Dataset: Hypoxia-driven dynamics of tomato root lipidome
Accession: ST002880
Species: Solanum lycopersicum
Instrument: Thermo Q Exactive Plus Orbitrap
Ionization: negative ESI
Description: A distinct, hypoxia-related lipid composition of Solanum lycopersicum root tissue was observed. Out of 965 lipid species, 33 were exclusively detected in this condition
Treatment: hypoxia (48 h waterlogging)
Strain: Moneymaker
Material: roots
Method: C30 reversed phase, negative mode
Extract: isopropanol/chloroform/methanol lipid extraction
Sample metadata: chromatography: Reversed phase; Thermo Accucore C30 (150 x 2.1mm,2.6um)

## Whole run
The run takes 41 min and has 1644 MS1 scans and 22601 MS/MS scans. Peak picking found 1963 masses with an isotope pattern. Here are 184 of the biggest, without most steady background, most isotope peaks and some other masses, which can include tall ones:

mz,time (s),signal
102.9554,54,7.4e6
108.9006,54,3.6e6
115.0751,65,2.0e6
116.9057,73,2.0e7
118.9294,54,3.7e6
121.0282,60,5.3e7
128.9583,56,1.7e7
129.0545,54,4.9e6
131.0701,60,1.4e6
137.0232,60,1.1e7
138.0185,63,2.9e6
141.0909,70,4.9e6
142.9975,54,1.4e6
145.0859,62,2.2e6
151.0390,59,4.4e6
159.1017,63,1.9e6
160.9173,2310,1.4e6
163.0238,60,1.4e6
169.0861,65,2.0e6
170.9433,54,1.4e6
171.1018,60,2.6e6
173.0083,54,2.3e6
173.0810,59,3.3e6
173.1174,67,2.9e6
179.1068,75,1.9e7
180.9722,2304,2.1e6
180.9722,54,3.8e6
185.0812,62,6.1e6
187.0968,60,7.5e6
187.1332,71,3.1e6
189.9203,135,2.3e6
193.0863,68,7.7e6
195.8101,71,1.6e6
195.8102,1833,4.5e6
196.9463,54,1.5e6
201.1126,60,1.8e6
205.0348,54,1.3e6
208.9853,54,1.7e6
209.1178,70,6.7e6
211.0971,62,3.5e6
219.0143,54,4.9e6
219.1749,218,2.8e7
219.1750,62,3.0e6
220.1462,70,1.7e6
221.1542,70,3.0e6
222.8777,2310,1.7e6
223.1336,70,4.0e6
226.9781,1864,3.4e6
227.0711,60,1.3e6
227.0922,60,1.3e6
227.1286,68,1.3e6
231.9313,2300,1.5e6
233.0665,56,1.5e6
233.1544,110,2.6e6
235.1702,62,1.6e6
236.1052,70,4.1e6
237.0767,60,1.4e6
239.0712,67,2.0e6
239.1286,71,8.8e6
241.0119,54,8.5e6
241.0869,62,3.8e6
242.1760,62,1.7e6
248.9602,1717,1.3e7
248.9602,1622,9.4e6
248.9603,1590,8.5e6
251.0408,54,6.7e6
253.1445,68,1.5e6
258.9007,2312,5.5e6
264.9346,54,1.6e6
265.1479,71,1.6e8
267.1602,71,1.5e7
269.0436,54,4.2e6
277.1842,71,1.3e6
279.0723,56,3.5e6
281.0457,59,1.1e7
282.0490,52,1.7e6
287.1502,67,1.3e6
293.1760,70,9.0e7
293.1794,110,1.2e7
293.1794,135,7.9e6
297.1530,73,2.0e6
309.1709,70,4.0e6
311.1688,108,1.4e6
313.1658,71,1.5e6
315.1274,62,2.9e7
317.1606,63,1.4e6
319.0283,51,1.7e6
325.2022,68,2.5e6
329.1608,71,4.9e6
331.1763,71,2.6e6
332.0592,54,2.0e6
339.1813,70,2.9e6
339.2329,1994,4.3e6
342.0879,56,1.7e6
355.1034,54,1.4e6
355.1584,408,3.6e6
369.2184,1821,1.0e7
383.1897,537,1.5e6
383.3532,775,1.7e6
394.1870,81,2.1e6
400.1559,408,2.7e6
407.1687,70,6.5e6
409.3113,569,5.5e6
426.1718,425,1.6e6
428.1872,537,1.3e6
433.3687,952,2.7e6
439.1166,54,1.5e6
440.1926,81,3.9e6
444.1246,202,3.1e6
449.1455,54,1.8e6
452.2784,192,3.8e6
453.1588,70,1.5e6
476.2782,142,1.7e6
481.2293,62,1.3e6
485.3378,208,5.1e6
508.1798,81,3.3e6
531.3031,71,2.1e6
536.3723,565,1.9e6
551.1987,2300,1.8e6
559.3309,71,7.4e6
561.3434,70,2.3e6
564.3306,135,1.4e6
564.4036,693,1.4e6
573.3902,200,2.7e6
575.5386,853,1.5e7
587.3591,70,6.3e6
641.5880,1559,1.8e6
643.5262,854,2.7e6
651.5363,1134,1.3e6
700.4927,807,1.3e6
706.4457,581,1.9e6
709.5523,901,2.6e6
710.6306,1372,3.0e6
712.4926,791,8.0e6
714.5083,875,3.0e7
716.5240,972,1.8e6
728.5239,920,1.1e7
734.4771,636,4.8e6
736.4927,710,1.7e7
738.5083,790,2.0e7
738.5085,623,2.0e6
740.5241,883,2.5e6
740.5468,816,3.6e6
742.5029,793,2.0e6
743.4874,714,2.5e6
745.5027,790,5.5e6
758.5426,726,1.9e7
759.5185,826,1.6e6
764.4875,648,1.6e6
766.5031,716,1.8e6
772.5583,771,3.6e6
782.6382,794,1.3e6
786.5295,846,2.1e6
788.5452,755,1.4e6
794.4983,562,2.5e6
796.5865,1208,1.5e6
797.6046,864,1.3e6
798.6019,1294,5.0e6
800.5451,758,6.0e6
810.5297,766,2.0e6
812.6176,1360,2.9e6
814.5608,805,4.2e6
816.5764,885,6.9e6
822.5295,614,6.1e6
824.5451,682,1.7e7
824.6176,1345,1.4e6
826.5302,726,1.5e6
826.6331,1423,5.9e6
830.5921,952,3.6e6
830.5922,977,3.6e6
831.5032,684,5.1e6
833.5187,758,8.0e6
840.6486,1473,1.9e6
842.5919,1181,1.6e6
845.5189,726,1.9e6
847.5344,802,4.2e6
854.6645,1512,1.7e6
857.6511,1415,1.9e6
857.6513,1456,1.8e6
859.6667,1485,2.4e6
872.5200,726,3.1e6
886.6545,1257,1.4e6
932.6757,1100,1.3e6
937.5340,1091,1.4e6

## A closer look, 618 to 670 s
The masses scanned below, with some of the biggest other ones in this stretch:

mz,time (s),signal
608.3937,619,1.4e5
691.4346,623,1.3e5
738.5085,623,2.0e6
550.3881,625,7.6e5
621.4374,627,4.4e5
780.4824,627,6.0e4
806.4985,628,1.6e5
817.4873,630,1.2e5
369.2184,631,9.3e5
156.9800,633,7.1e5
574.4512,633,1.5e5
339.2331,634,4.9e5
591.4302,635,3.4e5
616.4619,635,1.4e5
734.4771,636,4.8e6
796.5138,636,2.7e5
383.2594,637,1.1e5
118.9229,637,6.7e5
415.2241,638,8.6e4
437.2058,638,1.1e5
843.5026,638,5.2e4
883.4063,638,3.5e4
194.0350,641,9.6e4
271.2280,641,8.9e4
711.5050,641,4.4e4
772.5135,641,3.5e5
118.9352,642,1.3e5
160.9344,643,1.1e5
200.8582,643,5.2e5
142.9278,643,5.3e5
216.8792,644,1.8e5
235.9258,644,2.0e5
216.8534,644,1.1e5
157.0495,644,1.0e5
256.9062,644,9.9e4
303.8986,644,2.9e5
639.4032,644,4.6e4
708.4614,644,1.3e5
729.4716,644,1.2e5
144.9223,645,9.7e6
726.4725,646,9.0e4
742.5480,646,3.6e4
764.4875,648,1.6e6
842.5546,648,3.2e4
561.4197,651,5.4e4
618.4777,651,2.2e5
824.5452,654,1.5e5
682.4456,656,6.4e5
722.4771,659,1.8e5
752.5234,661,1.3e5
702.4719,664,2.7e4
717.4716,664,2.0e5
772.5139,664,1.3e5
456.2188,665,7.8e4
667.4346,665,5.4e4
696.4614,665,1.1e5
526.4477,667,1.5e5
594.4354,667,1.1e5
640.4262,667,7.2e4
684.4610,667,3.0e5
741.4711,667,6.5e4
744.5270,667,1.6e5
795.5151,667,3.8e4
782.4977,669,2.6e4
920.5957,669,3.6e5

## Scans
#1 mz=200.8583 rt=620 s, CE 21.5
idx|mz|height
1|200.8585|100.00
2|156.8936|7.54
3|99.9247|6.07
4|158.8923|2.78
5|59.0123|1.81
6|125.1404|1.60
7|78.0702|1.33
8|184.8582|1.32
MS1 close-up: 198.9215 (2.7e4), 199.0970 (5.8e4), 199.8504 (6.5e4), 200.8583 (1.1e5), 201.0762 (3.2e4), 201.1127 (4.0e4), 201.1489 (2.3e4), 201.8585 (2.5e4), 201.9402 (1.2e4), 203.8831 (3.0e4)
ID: Likely inorganic or metal-containing ion.

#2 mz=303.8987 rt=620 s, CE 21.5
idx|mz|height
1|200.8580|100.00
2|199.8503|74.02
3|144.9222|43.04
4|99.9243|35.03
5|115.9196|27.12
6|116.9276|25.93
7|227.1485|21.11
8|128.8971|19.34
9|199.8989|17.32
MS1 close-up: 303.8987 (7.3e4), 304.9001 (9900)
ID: Likely inorganic or metal-containing ion.

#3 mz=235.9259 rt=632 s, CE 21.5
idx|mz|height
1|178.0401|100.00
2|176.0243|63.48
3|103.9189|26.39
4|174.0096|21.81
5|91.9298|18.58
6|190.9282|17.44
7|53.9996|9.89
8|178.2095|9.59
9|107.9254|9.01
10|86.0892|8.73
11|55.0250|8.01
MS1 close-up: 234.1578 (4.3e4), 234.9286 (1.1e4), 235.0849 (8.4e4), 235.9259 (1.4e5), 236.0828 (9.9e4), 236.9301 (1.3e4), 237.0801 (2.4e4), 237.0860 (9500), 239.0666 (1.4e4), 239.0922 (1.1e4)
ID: Likely inorganic or metal-containing ion. A better scan would help confirm this.

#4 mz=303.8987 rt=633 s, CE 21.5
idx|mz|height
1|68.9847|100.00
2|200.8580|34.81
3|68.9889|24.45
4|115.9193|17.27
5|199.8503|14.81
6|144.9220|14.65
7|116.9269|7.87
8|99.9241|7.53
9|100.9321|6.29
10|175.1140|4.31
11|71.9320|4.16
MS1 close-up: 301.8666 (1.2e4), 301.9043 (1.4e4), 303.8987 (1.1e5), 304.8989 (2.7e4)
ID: Likely inorganic or metal-containing ion.

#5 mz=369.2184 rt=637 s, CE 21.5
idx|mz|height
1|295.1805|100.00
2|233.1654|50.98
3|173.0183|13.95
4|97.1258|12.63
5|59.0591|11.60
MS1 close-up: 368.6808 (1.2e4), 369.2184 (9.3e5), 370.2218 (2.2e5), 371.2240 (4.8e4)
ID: Ion formula probably C22H29N2O3-.

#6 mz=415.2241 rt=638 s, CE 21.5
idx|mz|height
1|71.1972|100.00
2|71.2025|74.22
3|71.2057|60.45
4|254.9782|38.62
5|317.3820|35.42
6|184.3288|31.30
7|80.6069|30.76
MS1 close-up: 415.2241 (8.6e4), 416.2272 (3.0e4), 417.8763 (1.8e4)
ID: Ion formula probably C23H31N2O5-. This ion alone may not settle the call. Much of the strong signal is not assigned to this ion.

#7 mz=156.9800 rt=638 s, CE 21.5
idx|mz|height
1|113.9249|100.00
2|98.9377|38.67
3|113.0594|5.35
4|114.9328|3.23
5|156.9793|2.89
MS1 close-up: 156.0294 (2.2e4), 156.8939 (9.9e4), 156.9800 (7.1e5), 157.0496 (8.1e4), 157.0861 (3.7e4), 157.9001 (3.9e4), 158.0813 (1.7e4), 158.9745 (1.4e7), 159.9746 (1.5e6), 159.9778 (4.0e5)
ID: Likely inorganic or metal-containing ion.

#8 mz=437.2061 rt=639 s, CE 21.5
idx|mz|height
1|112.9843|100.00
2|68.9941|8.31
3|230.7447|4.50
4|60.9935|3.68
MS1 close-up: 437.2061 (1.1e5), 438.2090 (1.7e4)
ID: Ion formula probably C23H30N2NaO5-. This ion alone may not settle the call.

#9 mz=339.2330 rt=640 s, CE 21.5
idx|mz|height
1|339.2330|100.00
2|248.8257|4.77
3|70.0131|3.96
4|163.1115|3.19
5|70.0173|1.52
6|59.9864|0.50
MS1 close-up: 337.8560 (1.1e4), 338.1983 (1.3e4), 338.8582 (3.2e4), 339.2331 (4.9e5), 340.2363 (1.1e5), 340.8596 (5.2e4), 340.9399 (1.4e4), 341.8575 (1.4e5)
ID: The ion is C23H31O2-. A better scan would help confirm this.

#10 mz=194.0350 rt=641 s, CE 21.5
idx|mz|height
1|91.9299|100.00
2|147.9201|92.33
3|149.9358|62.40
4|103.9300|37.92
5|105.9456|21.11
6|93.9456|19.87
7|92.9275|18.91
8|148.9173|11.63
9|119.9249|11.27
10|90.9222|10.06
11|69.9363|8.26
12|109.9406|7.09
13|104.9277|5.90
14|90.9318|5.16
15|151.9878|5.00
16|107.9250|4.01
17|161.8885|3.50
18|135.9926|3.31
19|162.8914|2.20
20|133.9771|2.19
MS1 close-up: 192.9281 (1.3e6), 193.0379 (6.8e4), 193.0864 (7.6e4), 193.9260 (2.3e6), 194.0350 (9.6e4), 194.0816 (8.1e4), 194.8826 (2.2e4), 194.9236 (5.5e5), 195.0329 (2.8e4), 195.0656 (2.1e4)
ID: Likely inorganic or metal-containing ion. The spectrum may be mixed.

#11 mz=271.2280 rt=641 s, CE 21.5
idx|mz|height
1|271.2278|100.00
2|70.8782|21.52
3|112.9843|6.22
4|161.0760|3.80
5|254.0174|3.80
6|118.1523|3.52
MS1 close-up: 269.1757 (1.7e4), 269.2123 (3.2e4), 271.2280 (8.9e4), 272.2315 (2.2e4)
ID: Ion formula probably C16H31O3-.

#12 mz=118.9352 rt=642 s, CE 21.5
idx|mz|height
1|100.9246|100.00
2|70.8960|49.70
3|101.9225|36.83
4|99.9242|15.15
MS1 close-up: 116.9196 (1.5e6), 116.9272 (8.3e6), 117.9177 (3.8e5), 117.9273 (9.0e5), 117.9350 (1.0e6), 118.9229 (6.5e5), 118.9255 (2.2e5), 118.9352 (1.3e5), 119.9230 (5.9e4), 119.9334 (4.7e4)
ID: Likely inorganic or metal-containing ion. A better scan would help confirm this. The spectrum may be mixed.

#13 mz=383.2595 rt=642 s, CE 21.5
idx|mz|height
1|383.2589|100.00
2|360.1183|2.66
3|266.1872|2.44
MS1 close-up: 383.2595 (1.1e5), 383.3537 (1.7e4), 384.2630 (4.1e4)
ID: Ion formula probably C25H35O3-. A better scan would help confirm this.

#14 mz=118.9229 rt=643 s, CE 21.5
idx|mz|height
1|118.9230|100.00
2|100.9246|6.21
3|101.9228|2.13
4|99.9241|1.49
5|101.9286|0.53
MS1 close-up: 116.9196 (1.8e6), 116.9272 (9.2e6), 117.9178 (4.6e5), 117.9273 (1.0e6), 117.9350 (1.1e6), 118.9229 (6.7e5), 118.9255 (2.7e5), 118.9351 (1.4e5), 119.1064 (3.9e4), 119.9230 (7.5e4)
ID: Likely inorganic or metal-containing ion.

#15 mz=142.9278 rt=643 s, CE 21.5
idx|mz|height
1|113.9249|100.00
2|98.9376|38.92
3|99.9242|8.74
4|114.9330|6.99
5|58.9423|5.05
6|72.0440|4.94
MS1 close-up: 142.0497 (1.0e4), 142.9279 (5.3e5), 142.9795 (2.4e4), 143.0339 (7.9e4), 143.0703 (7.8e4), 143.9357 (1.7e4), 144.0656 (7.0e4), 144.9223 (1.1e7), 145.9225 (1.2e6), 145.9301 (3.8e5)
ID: Likely inorganic or metal-containing ion.

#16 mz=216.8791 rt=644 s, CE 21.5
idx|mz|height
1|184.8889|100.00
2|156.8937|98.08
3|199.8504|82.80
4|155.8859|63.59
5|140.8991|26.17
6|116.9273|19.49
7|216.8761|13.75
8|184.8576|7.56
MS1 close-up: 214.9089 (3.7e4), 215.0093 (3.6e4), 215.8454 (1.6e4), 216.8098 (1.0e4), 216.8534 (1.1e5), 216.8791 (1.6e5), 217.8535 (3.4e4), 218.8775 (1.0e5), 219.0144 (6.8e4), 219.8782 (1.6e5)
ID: Likely inorganic or metal-containing ion.

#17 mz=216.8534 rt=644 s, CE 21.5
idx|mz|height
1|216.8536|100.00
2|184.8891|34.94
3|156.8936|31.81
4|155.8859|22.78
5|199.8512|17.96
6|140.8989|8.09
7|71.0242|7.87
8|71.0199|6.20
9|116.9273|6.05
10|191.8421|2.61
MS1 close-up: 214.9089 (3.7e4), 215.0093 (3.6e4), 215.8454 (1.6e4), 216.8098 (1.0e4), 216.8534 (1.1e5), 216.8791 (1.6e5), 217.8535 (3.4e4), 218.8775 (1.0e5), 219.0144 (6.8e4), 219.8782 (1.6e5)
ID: Likely inorganic or metal-containing ion. The spectrum may be mixed.

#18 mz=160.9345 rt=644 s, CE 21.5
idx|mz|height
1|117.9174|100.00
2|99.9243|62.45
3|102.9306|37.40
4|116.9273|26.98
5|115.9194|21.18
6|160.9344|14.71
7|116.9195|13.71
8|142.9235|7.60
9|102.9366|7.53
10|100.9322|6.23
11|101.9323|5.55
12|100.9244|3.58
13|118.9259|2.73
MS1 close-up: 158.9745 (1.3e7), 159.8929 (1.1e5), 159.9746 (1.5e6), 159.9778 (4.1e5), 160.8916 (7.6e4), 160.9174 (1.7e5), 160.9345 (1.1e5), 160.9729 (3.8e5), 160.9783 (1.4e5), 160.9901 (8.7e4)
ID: Likely inorganic or metal-containing ion. The spectrum may be mixed.

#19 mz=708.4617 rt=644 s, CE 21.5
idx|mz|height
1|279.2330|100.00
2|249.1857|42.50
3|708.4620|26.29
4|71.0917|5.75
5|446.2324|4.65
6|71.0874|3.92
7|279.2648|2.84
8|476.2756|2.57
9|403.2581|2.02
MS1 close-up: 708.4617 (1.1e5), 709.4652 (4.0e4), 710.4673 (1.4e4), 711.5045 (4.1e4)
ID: Ion C39H67NO8P-, likely [M-H]- of C39H68NO8P; structure open. Class: Glycerophospholipids.
Peaks:
- 249.1857 C16H25O2-
- 279.2330 C18H31O2-
- 446.2324 C21H37NO7P-
- 708.4620 precursor

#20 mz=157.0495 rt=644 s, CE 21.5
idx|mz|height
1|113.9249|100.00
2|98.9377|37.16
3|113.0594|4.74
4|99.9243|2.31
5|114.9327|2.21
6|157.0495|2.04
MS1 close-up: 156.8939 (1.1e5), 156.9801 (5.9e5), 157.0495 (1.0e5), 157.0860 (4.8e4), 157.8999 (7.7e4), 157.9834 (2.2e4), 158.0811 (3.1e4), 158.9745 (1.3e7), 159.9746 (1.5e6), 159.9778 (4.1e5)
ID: Likely inorganic or metal-containing ion. The spectrum may be mixed.

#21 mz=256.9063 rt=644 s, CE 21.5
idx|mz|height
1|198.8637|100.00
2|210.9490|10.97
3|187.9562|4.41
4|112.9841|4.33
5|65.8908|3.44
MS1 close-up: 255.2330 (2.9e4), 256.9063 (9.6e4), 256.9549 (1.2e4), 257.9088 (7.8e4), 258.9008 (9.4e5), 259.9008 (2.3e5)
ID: Likely inorganic or metal-containing ion.

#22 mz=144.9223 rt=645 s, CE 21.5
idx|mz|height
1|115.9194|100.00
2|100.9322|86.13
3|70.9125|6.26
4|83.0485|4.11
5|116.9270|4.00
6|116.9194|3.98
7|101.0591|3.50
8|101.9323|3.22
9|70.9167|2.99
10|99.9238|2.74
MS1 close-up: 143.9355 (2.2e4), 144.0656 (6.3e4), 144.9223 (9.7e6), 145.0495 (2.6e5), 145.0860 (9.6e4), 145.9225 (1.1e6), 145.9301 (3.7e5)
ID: Likely inorganic or metal-containing ion.

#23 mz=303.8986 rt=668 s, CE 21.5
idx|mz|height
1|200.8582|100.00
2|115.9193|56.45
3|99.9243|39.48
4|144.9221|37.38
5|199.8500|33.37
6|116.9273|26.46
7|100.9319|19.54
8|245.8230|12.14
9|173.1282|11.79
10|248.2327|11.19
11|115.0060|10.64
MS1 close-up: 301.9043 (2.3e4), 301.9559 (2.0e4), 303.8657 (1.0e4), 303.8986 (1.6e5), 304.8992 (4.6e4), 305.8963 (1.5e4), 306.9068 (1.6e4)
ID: Likely inorganic or metal-containing ion.

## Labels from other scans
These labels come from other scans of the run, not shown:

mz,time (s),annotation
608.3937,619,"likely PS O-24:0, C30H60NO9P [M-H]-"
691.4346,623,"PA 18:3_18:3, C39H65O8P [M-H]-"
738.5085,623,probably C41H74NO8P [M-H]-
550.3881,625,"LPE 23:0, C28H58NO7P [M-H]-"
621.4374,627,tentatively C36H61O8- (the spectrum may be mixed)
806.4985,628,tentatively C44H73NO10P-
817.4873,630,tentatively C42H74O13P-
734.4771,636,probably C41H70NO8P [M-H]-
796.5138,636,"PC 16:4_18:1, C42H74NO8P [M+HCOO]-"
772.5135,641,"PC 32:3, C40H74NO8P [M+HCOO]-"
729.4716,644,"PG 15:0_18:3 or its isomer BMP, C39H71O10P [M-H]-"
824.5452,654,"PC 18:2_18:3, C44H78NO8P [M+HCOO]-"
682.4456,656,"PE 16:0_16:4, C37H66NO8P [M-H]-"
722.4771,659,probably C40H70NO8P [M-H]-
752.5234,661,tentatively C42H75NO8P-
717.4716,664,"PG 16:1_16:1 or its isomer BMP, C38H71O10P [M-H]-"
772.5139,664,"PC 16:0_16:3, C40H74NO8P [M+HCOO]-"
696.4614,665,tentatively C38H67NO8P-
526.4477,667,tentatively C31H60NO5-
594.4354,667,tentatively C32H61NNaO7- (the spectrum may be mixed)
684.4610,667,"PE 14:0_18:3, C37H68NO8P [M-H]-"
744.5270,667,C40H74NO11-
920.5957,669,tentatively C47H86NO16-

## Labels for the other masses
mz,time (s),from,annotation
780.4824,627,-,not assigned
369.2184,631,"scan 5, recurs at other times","tentatively C22H29N2O3- (perhaps background, or a peak's tail)"
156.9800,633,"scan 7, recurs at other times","probably an inorganic or metal-containing ion (perhaps background, or a peak's tail)"
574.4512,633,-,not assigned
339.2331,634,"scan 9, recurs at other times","probably C23H31O2- (perhaps background, or a peak's tail)"
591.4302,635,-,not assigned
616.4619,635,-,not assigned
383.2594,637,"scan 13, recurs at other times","tentatively C25H35O3- (perhaps background, or a peak's tail)"
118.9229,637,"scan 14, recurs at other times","probably an inorganic or metal-containing ion (perhaps background, or a peak's tail)"
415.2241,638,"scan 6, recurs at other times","tentatively C23H31N2O5- (the spectrum may be mixed) (perhaps background, or a peak's tail)"
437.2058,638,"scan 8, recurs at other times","tentatively C23H30N2NaO5- (perhaps background, or a peak's tail)"
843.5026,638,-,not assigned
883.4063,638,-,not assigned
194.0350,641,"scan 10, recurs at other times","probably an inorganic or metal-containing ion (perhaps background, or a peak's tail)"
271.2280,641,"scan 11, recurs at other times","tentatively C16H31O3- (perhaps background, or a peak's tail)"
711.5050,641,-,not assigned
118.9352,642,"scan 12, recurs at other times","probably an inorganic or metal-containing ion (perhaps background, or a peak's tail)"
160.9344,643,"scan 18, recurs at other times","probably an inorganic or metal-containing ion (perhaps background, or a peak's tail)"
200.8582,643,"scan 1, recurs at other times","probably an inorganic or metal-containing ion (perhaps background, or a peak's tail)"
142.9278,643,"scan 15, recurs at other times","probably an inorganic or metal-containing ion (perhaps background, or a peak's tail)"
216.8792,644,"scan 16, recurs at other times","probably an inorganic or metal-containing ion (perhaps background, or a peak's tail)"
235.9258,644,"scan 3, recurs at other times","probably an inorganic or metal-containing ion (perhaps background, or a peak's tail)"
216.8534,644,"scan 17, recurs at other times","probably an inorganic or metal-containing ion (perhaps background, or a peak's tail)"
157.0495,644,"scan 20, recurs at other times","probably an inorganic or metal-containing ion (perhaps background, or a peak's tail)"
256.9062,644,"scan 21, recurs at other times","probably an inorganic or metal-containing ion (perhaps background, or a peak's tail)"
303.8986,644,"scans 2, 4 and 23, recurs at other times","probably an inorganic or metal-containing ion (perhaps background, or a peak's tail)"
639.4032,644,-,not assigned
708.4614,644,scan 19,probably C39H68NO8P [M-H]-
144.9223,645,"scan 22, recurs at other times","probably an inorganic or metal-containing ion (perhaps background, or a peak's tail)"
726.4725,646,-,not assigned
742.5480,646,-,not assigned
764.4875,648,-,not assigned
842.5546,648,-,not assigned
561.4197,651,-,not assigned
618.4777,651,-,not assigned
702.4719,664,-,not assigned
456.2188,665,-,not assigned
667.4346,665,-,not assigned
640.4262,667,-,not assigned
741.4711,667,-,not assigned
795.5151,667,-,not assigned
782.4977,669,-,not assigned